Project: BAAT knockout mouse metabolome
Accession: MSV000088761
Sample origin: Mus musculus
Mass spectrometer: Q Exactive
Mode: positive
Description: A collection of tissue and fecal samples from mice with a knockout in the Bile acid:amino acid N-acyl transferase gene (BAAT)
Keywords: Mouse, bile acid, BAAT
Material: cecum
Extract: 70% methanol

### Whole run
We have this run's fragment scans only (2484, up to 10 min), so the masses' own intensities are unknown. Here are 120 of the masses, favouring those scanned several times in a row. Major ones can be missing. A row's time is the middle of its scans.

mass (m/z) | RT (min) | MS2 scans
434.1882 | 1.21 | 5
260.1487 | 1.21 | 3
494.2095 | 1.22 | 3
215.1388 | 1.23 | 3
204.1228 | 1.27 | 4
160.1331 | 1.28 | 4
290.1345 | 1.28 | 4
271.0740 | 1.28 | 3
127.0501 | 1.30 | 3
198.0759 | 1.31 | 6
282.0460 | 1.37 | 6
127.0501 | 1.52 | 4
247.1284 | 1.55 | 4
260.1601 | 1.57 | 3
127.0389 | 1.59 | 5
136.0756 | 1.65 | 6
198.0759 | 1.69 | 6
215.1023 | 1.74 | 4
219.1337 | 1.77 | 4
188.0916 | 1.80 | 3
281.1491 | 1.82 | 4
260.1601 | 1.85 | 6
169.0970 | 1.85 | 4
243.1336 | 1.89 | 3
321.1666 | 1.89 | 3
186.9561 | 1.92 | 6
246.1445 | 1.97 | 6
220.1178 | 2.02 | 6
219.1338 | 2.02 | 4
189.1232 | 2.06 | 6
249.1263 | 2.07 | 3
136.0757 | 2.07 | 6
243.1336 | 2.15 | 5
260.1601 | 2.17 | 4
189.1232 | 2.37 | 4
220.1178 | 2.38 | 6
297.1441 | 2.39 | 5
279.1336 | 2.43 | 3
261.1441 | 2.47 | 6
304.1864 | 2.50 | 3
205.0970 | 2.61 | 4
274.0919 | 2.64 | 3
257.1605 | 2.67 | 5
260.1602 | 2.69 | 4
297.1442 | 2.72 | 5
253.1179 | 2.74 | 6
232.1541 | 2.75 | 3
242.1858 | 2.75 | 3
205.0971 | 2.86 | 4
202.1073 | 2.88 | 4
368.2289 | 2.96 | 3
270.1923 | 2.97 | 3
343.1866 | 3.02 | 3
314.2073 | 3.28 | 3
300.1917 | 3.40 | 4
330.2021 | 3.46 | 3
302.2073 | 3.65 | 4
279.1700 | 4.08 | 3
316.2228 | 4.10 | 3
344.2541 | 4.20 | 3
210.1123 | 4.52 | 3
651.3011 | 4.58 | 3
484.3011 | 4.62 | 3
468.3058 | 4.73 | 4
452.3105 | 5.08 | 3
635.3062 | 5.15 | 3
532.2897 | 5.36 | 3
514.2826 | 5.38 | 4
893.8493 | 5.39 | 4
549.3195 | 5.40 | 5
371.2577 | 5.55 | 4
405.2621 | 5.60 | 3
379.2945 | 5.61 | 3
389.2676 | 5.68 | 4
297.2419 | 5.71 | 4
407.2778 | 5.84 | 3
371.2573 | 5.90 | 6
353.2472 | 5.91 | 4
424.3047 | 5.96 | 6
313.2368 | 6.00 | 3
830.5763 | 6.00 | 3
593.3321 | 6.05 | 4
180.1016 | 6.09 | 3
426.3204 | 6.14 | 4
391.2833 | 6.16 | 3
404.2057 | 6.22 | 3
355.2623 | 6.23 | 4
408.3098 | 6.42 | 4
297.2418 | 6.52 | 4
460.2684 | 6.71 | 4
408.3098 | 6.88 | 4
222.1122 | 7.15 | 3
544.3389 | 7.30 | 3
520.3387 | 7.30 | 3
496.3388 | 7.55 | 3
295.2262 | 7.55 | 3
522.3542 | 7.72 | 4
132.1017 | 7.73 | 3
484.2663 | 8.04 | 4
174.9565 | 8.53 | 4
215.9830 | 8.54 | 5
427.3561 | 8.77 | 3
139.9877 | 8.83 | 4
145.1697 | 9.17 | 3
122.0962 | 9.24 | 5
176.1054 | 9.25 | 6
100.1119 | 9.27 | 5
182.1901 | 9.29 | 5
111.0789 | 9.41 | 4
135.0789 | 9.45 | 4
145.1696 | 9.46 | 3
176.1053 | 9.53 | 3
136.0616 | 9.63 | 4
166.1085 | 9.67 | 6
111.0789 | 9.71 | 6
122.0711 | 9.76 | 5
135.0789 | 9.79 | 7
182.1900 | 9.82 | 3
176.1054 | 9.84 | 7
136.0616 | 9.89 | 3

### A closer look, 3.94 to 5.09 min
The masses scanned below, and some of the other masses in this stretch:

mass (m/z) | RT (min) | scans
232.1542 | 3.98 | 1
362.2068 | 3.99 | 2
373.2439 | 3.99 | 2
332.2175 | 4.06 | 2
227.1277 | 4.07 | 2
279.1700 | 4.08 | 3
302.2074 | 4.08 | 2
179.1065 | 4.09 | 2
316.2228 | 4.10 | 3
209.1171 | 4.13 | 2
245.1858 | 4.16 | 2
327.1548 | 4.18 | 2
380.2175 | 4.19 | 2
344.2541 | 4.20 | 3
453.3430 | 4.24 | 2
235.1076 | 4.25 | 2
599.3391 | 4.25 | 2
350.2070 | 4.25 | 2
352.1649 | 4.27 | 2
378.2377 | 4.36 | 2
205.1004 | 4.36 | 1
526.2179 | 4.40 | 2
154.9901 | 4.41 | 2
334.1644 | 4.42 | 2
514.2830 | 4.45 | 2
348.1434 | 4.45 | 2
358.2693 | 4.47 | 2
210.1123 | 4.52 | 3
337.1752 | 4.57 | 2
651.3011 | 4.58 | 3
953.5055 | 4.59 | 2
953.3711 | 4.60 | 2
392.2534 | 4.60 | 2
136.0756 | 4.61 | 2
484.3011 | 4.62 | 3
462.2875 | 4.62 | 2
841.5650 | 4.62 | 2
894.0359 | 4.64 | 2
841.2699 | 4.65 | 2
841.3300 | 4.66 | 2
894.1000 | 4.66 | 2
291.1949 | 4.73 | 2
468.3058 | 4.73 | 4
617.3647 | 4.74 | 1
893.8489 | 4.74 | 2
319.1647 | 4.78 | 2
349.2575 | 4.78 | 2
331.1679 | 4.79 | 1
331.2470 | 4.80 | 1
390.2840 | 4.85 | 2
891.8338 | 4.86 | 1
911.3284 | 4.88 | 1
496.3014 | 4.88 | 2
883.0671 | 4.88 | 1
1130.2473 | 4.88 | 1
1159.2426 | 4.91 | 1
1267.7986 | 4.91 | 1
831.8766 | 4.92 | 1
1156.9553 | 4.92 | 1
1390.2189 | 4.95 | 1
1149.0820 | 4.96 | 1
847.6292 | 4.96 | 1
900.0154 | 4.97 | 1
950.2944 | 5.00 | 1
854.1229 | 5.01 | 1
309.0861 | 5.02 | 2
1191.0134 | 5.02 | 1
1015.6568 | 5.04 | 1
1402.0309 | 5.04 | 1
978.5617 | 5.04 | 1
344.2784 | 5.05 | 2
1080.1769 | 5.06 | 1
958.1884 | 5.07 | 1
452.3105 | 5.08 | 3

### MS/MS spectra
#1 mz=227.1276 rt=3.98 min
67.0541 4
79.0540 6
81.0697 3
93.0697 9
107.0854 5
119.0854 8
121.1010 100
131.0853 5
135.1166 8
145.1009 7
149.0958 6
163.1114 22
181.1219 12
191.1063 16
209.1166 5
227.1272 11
Ion formula C12H19O4+; adduct and structure open. Confidence 1.00.
Peak formulas, by exact mass: 67.0541 C5H7+ (loss of C7H12O4); 79.0540 C6H7+ (loss of C6H12O4); 93.0697 C7H9+ (loss of C5H10O4); 107.0854 C8H11+ (loss of C4H8O4); 119.0854 C9H11+ (loss of C3H8O4); 121.1010 C9H13+ (loss of C3H6O4); 131.0853 C10H11+; 135.1166 C10H15+ (loss of C2H4O4); 145.1009 C11H13+; 149.0958 C10H13O+ (loss of C2H6O3); 163.1114 C11H15O+ (loss of CH2O2 + H2O); 181.1219 C11H17O2+ (loss of CH2O2); 191.1063 C12H15O2+ (loss of 2 H2O); 209.1166 C12H17O3+ (loss of H2O); 227.1272 precursor

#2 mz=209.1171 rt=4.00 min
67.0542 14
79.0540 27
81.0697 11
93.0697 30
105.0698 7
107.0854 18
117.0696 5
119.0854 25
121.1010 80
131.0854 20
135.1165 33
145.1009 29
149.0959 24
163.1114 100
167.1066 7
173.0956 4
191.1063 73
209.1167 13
Ion formula C12H17O3+; adduct and structure open. Confidence 1.00.
Peak formulas, by exact mass: 67.0542 C5H7+ (loss of C7H10O3); 79.0540 C6H7+ (loss of C6H10O3); 81.0697 C6H9+ (loss of C6H8O3); 93.0697 C7H9+ (loss of C5H8O3); 105.0698 C8H9+ (loss of C4H8O3); 107.0854 C8H11+ (loss of C4H6O3); 117.0696 C9H9+ (loss of C3H8O3); 119.0854 C9H11+ (loss of C3H6O3); 121.1010 C9H13+ (loss of C3H4O3); 131.0854 C10H11+ (loss of C2H6O3); 135.1165 C10H15+ (loss of C2H2O3); 145.1009 C11H13+ (loss of CH2O2 + H2O); 149.0959 C10H13O+ (loss of C2H4O2); 163.1114 C11H15O+ (loss of CH2O2); 167.1066 C10H15O2+ (loss of C2H2O); 173.0956 C12H13O+ (loss of 2 H2O); 191.1063 C12H15O2+ (loss of H2O); 209.1167 precursor

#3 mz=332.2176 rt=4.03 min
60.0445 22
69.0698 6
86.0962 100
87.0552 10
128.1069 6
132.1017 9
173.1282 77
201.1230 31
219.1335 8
Likely formula C15H29N3O5 ([M+H]+, ion C15H30N3O5+). Confidence 0.97. Likely class: Carboxylic acids and derivatives.
Chance of each structure for C15H29N3O5 [M+H]+: Ser-Ile-Ile, CCC(C)C(NC(=O)C(NC(=O)C(N)CO)C(C)CC)C(=O)O, p=0.16; Ser-Ile-Leu, CCC(C)C(NC(=O)C(N)CO)C(=O)NC(CC(C)C)C(=O)O, p=0.10; Ser-Leu-Leu, CC(C)CC(NC(=O)C(CC(C)C)NC(=O)C(N)CO)C(=O)O, p=0.04; Ser-Leu-Ile, CCC(C)C(NC(=O)C(CC(C)C)NC(=O)C(N)CO)C(=O)O, p=0.04; not listed, p=0.66
Peak formulas, by exact mass: 60.0445 C2H6NO+; 69.0698 C5H9+; 86.0962 C5H12N+; 87.0552 C3H7N2O+; 128.1069 C7H14NO+; 132.1017 C6H14NO2+; 173.1282 C8H17N2O2+ (loss of C7H13NO3); 201.1230 C9H17N2O3+ (loss of C6H13NO2); 219.1335 C9H19N2O4+ (loss of C6H11NO)

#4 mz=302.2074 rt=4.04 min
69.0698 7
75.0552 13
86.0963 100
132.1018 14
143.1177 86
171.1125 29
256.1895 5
Likely formula C14H27N3O4 ([M+H]+, ion C14H28N3O4+). Confidence 0.99.
Chance of each structure for C14H27N3O4 [M+H]+: Gly-Ile-Ile, CCC(C)C(NC(=O)C(NC(=O)CN)C(C)CC)C(=O)O, p=0.17; Gly-Leu-Ile, CCC(C)C(NC(=O)C(CC(C)C)NC(=O)CN)C(=O)O, p=0.05; Gly-Ile-Leu, CCC(C)C(NC(=O)CN)C(=O)NC(CC(C)C)C(=O)O, p=0.04; not listed, p=0.74
Peak formulas, by exact mass: 69.0698 C5H9+; 75.0552 C2H7N2O+; 86.0963 C5H12N+; 132.1018 C6H14NO2+ (loss of C8H14N2O2); 143.1177 C7H15N2O+ (loss of C7H13NO3); 171.1125 C8H15N2O2+ (loss of C6H13NO2)

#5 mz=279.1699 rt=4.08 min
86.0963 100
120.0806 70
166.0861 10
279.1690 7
Tentatively H-Leu-Phe-OH, CC(C)CC(N)C(=O)NC(Cc1ccccc1)C(=O)O or a related isomer (C15H22N2O3, [M+H]+). Confidence 0.53. Likely class: Carboxylic acids and derivatives.
Peak formulas, by exact mass: 86.0963 C5H12N+ (loss of C10H11NO3); 120.0806 C8H10N+ (loss of C7H13NO3); 166.0861 C9H12NO2+ (loss of C6H11NO); 279.1690 precursor

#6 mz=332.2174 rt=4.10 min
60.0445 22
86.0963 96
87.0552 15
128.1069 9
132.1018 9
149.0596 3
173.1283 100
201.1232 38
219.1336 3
Likely formula C15H29N3O5 ([M+H]+, ion C15H30N3O5+). Confidence 0.99. Likely class: Carboxylic acids and derivatives.
Chance of each structure for C15H29N3O5 [M+H]+: Ser-Ile-Ile, CCC(C)C(NC(=O)C(NC(=O)C(N)CO)C(C)CC)C(=O)O, p=0.16; Ser-Ile-Leu, CCC(C)C(NC(=O)C(N)CO)C(=O)NC(CC(C)C)C(=O)O, p=0.10; Ser-Leu-Leu, CC(C)CC(NC(=O)C(CC(C)C)NC(=O)C(N)CO)C(=O)O, p=0.04; Ser-Leu-Ile, CCC(C)C(NC(=O)C(CC(C)C)NC(=O)C(N)CO)C(=O)O, p=0.04; not listed, p=0.66
Peak formulas, by exact mass: 60.0445 C2H6NO+; 86.0963 C5H12N+; 87.0552 C3H7N2O+; 128.1069 C7H14NO+; 132.1018 C6H14NO2+; 173.1283 C8H17N2O2+ (loss of C7H13NO3); 201.1232 C9H17N2O3+ (loss of C6H13NO2)

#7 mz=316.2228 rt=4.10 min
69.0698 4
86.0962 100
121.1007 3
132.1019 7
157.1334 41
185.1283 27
Likely formula C15H29N3O4 ([M+H]+, ion C15H30N3O4+). Confidence 0.82.
Peak formulas, by exact mass: 86.0962 C5H12N+; 132.1019 C6H14NO2+ (loss of C9H16N2O2); 157.1334 C8H17N2O+ (loss of C7H13NO3); 185.1283 C9H17N2O2+ (loss of C6H13NO2)

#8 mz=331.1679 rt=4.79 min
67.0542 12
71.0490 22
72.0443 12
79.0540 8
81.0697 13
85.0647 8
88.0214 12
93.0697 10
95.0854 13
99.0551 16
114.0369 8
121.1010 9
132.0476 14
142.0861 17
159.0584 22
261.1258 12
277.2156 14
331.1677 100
Small ions: 142.0861 C7H12NO2+, 121.1010 C9H13+, 99.0551 C4H7N2O+, 95.0854 C7H11+, 93.0697 C7H9+, 85.0647 C5H9O+, 81.0697 C6H9+, 79.0540 C6H7+, 72.0443 C3H6NO+, 71.0490 C4H7O+, 67.0542 C5H7+. Formula candidates: C15H27N2O4S+, score 0.49.

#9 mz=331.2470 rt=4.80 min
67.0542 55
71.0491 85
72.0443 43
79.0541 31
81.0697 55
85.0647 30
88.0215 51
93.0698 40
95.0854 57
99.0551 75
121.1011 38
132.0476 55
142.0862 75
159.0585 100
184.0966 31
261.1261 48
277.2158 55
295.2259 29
Likely formula C18H34O5 ([M+H]+, ion C18H35O5+). Confidence 0.79.
Peak formulas, by exact mass: 67.0542 C5H7+; 71.0491 C4H7O+; 79.0541 C6H7+; 81.0697 C6H9+; 85.0647 C5H9O+; 93.0698 C7H9+; 95.0854 C7H11+; 121.1011 C9H13+; 277.2158 C18H29O2+ (loss of 3 H2O); 295.2259 C18H31O3+ (loss of 2 H2O)

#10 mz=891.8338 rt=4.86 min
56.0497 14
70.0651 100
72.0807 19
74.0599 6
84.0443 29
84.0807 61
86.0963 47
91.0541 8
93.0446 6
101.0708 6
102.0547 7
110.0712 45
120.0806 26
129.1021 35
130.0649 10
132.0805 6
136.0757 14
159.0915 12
Small ions: 159.0915 C10H11N2+, 136.0757 C8H10NO+, 132.0805 C9H10N+, 130.0649 C9H8N+, 129.1021 C6H13N2O+, 120.0806 C8H10N+, 110.0712 C5H8N3+, 102.0547 C4H8NO2+, 101.0708 C4H9N2O+, 93.0446 C5H5N2+, 91.0541 C7H7+, 86.0963 C5H12N+, 84.0807 C5H10N+, 84.0443 C4H6NO+, 74.0599 C3H8NO+, 72.0807 C4H10N+, 70.0651 C4H8N+, 56.0497 C3H6N+.

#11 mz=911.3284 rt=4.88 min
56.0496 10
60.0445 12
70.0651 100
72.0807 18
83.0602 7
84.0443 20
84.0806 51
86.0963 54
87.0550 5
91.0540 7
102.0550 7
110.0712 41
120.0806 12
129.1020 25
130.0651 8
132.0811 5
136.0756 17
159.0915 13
Small ions: 159.0915 C10H11N2+, 136.0756 C8H10NO+, 132.0811 C9H10N+, 130.0651 C9H8N+, 129.1020 C6H13N2O+, 120.0806 C8H10N+, 110.0712 C5H8N3+, 102.0550 C4H8NO2+, 91.0540 C7H7+, 87.0550 C3H7N2O+, 86.0963 C5H12N+, 84.0806 C5H10N+, 84.0443 C4H6NO+, 83.0602 C4H7N2+, 72.0807 C4H10N+, 70.0651 C4H8N+, 60.0445 C2H6NO+, 56.0496 C3H6N+.

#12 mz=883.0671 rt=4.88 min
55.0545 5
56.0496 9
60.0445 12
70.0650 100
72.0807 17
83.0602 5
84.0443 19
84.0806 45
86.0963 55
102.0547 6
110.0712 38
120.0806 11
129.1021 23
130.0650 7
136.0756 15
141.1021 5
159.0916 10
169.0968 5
Small ions: 159.0916 C10H11N2+, 141.1021 C7H13N2O+, 136.0756 C8H10NO+, 130.0650 C9H8N+, 129.1021 C6H13N2O+, 120.0806 C8H10N+, 110.0712 C5H8N3+, 102.0547 C4H8NO2+, 86.0963 C5H12N+, 84.0806 C5H10N+, 84.0443 C4H6NO+, 83.0602 C4H7N2+, 72.0807 C4H10N+, 70.0650 C4H8N+, 60.0445 C2H6NO+, 56.0496 C3H6N+.

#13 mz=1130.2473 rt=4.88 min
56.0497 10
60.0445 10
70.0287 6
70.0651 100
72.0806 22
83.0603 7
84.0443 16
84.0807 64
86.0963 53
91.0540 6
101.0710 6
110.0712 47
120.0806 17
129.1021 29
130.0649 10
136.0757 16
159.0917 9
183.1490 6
Small ions: 159.0917 C10H11N2+, 136.0757 C8H10NO+, 130.0649 C9H8N+, 129.1021 C6H13N2O+, 120.0806 C8H10N+, 110.0712 C5H8N3+, 101.0710 C4H9N2O+, 91.0540 C7H7+, 86.0963 C5H12N+, 84.0807 C5H10N+, 84.0443 C4H6NO+, 83.0603 C4H7N2+, 72.0806 C4H10N+, 70.0651 C4H8N+, 70.0287 C3H4NO+, 60.0445 C2H6NO+, 56.0497 C3H6N+.

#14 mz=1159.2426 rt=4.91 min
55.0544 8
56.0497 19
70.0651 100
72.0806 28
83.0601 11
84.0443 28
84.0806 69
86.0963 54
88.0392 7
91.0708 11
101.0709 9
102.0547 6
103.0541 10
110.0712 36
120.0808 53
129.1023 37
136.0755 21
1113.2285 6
Small ions: 136.0755 C8H10NO+, 129.1023 C6H13N2O+, 120.0808 C8H10N+, 110.0712 C5H8N3+, 103.0541 C8H7+, 102.0547 C4H8NO2+, 101.0709 C4H9N2O+, 88.0392 C3H6NO2+, 86.0963 C5H12N+, 84.0806 C5H10N+, 84.0443 C4H6NO+, 83.0601 C4H7N2+, 72.0806 C4H10N+, 70.0651 C4H8N+, 56.0497 C3H6N+, 55.0544 C4H7+.

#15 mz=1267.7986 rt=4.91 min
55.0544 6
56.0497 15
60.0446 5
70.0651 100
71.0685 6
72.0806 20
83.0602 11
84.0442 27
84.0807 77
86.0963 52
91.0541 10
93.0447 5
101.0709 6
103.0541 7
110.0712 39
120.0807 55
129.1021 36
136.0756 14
Small ions: 136.0756 C8H10NO+, 129.1021 C6H13N2O+, 120.0807 C8H10N+, 110.0712 C5H8N3+, 103.0541 C8H7+, 101.0709 C4H9N2O+, 93.0447 C5H5N2+, 91.0541 C7H7+, 86.0963 C5H12N+, 84.0807 C5H10N+, 84.0442 C4H6NO+, 83.0602 C4H7N2+, 72.0806 C4H10N+, 70.0651 C4H8N+, 60.0446 C2H6NO+, 56.0497 C3H6N+, 55.0544 C4H7+.

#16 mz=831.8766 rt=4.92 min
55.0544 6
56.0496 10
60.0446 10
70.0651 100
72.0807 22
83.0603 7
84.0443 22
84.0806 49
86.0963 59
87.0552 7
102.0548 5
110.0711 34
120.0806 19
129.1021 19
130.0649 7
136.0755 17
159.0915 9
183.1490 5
Small ions: 159.0915 C10H11N2+, 136.0755 C8H10NO+, 130.0649 C9H8N+, 129.1021 C6H13N2O+, 120.0806 C8H10N+, 110.0711 C5H8N3+, 87.0552 C3H7N2O+, 86.0963 C5H12N+, 84.0806 C5H10N+, 84.0443 C4H6NO+, 83.0603 C4H7N2+, 72.0807 C4H10N+, 70.0651 C4H8N+, 60.0446 C2H6NO+, 56.0496 C3H6N+, 55.0544 C4H7+.

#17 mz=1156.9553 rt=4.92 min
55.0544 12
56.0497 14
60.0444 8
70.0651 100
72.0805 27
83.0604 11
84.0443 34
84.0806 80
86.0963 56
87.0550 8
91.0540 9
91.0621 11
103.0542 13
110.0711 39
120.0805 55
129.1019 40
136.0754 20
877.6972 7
Small ions: 136.0754 C8H10NO+, 129.1019 C6H13N2O+, 120.0805 C8H10N+, 110.0711 C5H8N3+, 103.0542 C8H7+, 91.0540 C7H7+, 87.0550 C3H7N2O+, 86.0963 C5H12N+, 84.0806 C5H10N+, 84.0443 C4H6NO+, 83.0604 C4H7N2+, 72.0805 C4H10N+, 70.0651 C4H8N+, 60.0444 C2H6NO+, 56.0497 C3H6N+, 55.0544 C4H7+.

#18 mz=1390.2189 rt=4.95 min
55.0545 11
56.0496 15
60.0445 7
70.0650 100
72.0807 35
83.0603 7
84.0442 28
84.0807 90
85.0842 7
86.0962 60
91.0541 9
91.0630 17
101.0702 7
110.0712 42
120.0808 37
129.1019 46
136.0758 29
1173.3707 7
Small ions: 136.0758 C8H10NO+, 129.1019 C6H13N2O+, 120.0808 C8H10N+, 110.0712 C5H8N3+, 101.0702 C4H9N2O+, 91.0541 C7H7+, 86.0962 C5H12N+, 84.0807 C5H10N+, 84.0442 C4H6NO+, 83.0603 C4H7N2+, 72.0807 C4H10N+, 70.0650 C4H8N+, 60.0445 C2H6NO+, 56.0496 C3H6N+, 55.0545 C4H7+.

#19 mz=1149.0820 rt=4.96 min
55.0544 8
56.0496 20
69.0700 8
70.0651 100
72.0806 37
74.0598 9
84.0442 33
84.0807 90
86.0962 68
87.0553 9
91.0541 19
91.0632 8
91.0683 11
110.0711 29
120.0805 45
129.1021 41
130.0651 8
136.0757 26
Small ions: 136.0757 C8H10NO+, 130.0651 C9H8N+, 129.1021 C6H13N2O+, 120.0805 C8H10N+, 110.0711 C5H8N3+, 91.0541 C7H7+, 87.0553 C3H7N2O+, 86.0962 C5H12N+, 84.0807 C5H10N+, 84.0442 C4H6NO+, 74.0598 C3H8NO+, 72.0806 C4H10N+, 70.0651 C4H8N+, 69.0700 C5H9+, 56.0496 C3H6N+, 55.0544 C4H7+.

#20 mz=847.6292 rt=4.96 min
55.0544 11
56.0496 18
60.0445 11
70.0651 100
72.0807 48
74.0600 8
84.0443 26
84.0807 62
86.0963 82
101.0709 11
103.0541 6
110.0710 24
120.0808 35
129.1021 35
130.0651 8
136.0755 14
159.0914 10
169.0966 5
Small ions: 169.0966 C8H13N2O2+, 159.0914 C10H11N2+, 136.0755 C8H10NO+, 130.0651 C9H8N+, 129.1021 C6H13N2O+, 120.0808 C8H10N+, 110.0710 C5H8N3+, 103.0541 C8H7+, 101.0709 C4H9N2O+, 86.0963 C5H12N+, 84.0807 C5H10N+, 84.0443 C4H6NO+, 74.0600 C3H8NO+, 72.0807 C4H10N+, 70.0651 C4H8N+, 60.0445 C2H6NO+, 56.0496 C3H6N+, 55.0544 C4H7+.

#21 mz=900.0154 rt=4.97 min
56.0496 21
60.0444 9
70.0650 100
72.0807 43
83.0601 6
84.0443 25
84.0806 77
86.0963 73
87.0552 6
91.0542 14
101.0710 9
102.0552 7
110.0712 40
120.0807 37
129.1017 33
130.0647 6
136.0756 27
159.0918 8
Small ions: 159.0918 C10H11N2+, 136.0756 C8H10NO+, 130.0647 C9H8N+, 129.1017 C6H13N2O+, 120.0807 C8H10N+, 110.0712 C5H8N3+, 102.0552 C4H8NO2+, 101.0710 C4H9N2O+, 91.0542 C7H7+, 87.0552 C3H7N2O+, 86.0963 C5H12N+, 84.0806 C5H10N+, 84.0443 C4H6NO+, 83.0601 C4H7N2+, 72.0807 C4H10N+, 70.0650 C4H8N+, 60.0444 C2H6NO+, 56.0496 C3H6N+.

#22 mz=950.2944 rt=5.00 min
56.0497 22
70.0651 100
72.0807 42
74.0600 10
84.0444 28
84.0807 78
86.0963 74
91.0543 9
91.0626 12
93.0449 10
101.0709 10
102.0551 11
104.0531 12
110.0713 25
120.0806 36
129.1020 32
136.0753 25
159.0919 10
Small ions: 159.0919 C10H11N2+, 136.0753 C8H10NO+, 129.1020 C6H13N2O+, 120.0806 C8H10N+, 110.0713 C5H8N3+, 102.0551 C4H8NO2+, 101.0709 C4H9N2O+, 93.0449 C5H5N2+, 91.0543 C7H7+, 86.0963 C5H12N+, 84.0807 C5H10N+, 84.0444 C4H6NO+, 74.0600 C3H8NO+, 72.0807 C4H10N+, 70.0651 C4H8N+, 56.0497 C3H6N+.

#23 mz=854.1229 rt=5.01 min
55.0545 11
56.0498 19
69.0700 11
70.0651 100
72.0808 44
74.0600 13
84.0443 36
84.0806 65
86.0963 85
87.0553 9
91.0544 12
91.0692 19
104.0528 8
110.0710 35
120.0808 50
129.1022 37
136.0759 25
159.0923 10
Small ions: 136.0759 C8H10NO+, 129.1022 C6H13N2O+, 120.0808 C8H10N+, 110.0710 C5H8N3+, 91.0544 C7H7+, 87.0553 C3H7N2O+, 86.0963 C5H12N+, 84.0806 C5H10N+, 84.0443 C4H6NO+, 74.0600 C3H8NO+, 72.0808 C4H10N+, 70.0651 C4H8N+, 69.0700 C5H9+, 56.0498 C3H6N+, 55.0545 C4H7+.

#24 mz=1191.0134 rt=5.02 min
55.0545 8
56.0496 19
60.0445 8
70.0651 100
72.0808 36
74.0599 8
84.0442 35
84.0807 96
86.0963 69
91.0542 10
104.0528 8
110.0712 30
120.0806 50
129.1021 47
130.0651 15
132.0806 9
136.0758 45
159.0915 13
Small ions: 159.0915 C10H11N2+, 136.0758 C8H10NO+, 132.0806 C9H10N+, 130.0651 C9H8N+, 129.1021 C6H13N2O+, 120.0806 C8H10N+, 110.0712 C5H8N3+, 91.0542 C7H7+, 86.0963 C5H12N+, 84.0807 C5H10N+, 84.0442 C4H6NO+, 74.0599 C3H8NO+, 72.0808 C4H10N+, 70.0651 C4H8N+, 60.0445 C2H6NO+, 56.0496 C3H6N+, 55.0545 C4H7+.

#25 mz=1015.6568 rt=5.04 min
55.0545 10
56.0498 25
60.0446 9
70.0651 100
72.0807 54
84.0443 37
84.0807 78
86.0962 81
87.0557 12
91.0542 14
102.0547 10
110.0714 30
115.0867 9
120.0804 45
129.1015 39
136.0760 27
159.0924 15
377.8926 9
Small ions: 136.0760 C8H10NO+, 120.0804 C8H10N+, 115.0867 C5H11N2O+, 110.0714 C5H8N3+, 102.0547 C4H8NO2+, 91.0542 C7H7+, 87.0557 C3H7N2O+, 86.0962 C5H12N+, 84.0807 C5H10N+, 84.0443 C4H6NO+, 72.0807 C4H10N+, 70.0651 C4H8N+, 60.0446 C2H6NO+, 56.0498 C3H6N+, 55.0545 C4H7+.

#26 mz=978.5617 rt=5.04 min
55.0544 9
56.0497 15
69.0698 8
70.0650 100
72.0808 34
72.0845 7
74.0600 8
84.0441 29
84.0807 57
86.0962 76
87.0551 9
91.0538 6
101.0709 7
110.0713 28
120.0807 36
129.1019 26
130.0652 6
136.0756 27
Small ions: 136.0756 C8H10NO+, 130.0652 C9H8N+, 129.1019 C6H13N2O+, 120.0807 C8H10N+, 110.0713 C5H8N3+, 101.0709 C4H9N2O+, 91.0538 C7H7+, 87.0551 C3H7N2O+, 86.0962 C5H12N+, 84.0807 C5H10N+, 84.0441 C4H6NO+, 74.0600 C3H8NO+, 72.0808 C4H10N+, 70.0650 C4H8N+, 69.0698 C5H9+, 56.0497 C3H6N+, 55.0544 C4H7+.

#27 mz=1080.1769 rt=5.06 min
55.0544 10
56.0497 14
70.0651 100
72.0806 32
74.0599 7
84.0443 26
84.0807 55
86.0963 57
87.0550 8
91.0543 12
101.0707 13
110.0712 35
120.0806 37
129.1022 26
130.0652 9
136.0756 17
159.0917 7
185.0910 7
Small ions: 159.0917 C10H11N2+, 136.0756 C8H10NO+, 130.0652 C9H8N+, 129.1022 C6H13N2O+, 120.0806 C8H10N+, 110.0712 C5H8N3+, 101.0707 C4H9N2O+, 91.0543 C7H7+, 87.0550 C3H7N2O+, 86.0963 C5H12N+, 84.0807 C5H10N+, 84.0443 C4H6NO+, 74.0599 C3H8NO+, 72.0806 C4H10N+, 70.0651 C4H8N+, 56.0497 C3H6N+, 55.0544 C4H7+.

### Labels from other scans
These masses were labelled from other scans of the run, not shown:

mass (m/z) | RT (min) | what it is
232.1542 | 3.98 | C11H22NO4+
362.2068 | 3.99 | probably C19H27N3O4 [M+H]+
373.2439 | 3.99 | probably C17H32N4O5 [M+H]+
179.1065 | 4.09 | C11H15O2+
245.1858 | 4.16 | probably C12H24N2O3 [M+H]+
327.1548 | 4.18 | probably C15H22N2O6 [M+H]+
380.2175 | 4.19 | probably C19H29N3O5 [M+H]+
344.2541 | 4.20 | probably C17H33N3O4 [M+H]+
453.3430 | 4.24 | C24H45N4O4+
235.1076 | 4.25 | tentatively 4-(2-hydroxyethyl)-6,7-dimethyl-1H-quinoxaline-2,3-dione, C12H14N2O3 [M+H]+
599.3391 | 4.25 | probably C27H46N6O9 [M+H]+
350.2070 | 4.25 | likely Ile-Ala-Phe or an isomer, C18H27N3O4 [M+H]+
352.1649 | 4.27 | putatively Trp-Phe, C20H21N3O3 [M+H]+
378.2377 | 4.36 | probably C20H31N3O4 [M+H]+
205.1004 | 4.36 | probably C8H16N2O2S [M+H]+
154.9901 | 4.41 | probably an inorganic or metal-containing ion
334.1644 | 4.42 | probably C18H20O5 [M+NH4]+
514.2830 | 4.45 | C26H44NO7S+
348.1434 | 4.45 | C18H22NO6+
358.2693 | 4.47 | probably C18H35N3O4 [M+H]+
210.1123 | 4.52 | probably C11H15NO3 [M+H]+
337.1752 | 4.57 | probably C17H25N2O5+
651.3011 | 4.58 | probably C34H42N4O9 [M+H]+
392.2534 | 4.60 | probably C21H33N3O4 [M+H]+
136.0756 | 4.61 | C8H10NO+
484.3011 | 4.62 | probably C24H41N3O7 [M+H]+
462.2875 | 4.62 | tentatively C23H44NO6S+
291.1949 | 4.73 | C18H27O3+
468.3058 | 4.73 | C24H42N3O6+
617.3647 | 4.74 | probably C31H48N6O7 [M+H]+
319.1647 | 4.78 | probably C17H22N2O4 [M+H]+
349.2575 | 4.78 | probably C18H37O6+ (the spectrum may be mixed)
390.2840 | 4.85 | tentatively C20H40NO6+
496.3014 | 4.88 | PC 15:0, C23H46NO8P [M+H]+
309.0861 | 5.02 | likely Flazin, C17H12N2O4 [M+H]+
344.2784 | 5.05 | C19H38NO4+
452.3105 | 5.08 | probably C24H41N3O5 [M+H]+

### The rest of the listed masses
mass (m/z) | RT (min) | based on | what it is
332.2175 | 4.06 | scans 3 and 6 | probably C15H29N3O5 [M+H]+
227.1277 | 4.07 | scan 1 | C12H19O4+
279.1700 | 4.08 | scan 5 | tentatively H-Leu-Phe-OH or an isomer, C15H22N2O3 [M+H]+
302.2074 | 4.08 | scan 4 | probably C14H27N3O4 [M+H]+
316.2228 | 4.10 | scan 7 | probably C15H29N3O4 [M+H]+
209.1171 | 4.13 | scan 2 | C12H17O3+
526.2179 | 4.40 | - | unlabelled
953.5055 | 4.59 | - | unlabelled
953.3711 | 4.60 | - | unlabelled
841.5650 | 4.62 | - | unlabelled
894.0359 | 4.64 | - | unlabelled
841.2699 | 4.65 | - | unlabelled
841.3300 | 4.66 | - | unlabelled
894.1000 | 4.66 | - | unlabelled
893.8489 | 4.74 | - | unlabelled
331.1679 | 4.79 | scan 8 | unlabelled
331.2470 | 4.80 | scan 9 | probably C18H34O5 [M+H]+
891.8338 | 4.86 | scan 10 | unlabelled
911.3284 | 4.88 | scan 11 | unlabelled
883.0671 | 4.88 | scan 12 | unlabelled
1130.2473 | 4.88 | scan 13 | unlabelled
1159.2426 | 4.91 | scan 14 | unlabelled
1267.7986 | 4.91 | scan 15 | unlabelled
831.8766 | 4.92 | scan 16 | unlabelled
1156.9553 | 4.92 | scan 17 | unlabelled
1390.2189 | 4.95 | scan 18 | unlabelled
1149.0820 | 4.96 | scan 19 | unlabelled
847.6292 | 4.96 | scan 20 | unlabelled
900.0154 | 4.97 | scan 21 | unlabelled
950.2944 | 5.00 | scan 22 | unlabelled
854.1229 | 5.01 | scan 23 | unlabelled
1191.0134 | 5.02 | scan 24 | unlabelled
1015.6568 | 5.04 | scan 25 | unlabelled
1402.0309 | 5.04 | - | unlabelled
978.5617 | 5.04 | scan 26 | unlabelled
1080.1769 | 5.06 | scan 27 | unlabelled
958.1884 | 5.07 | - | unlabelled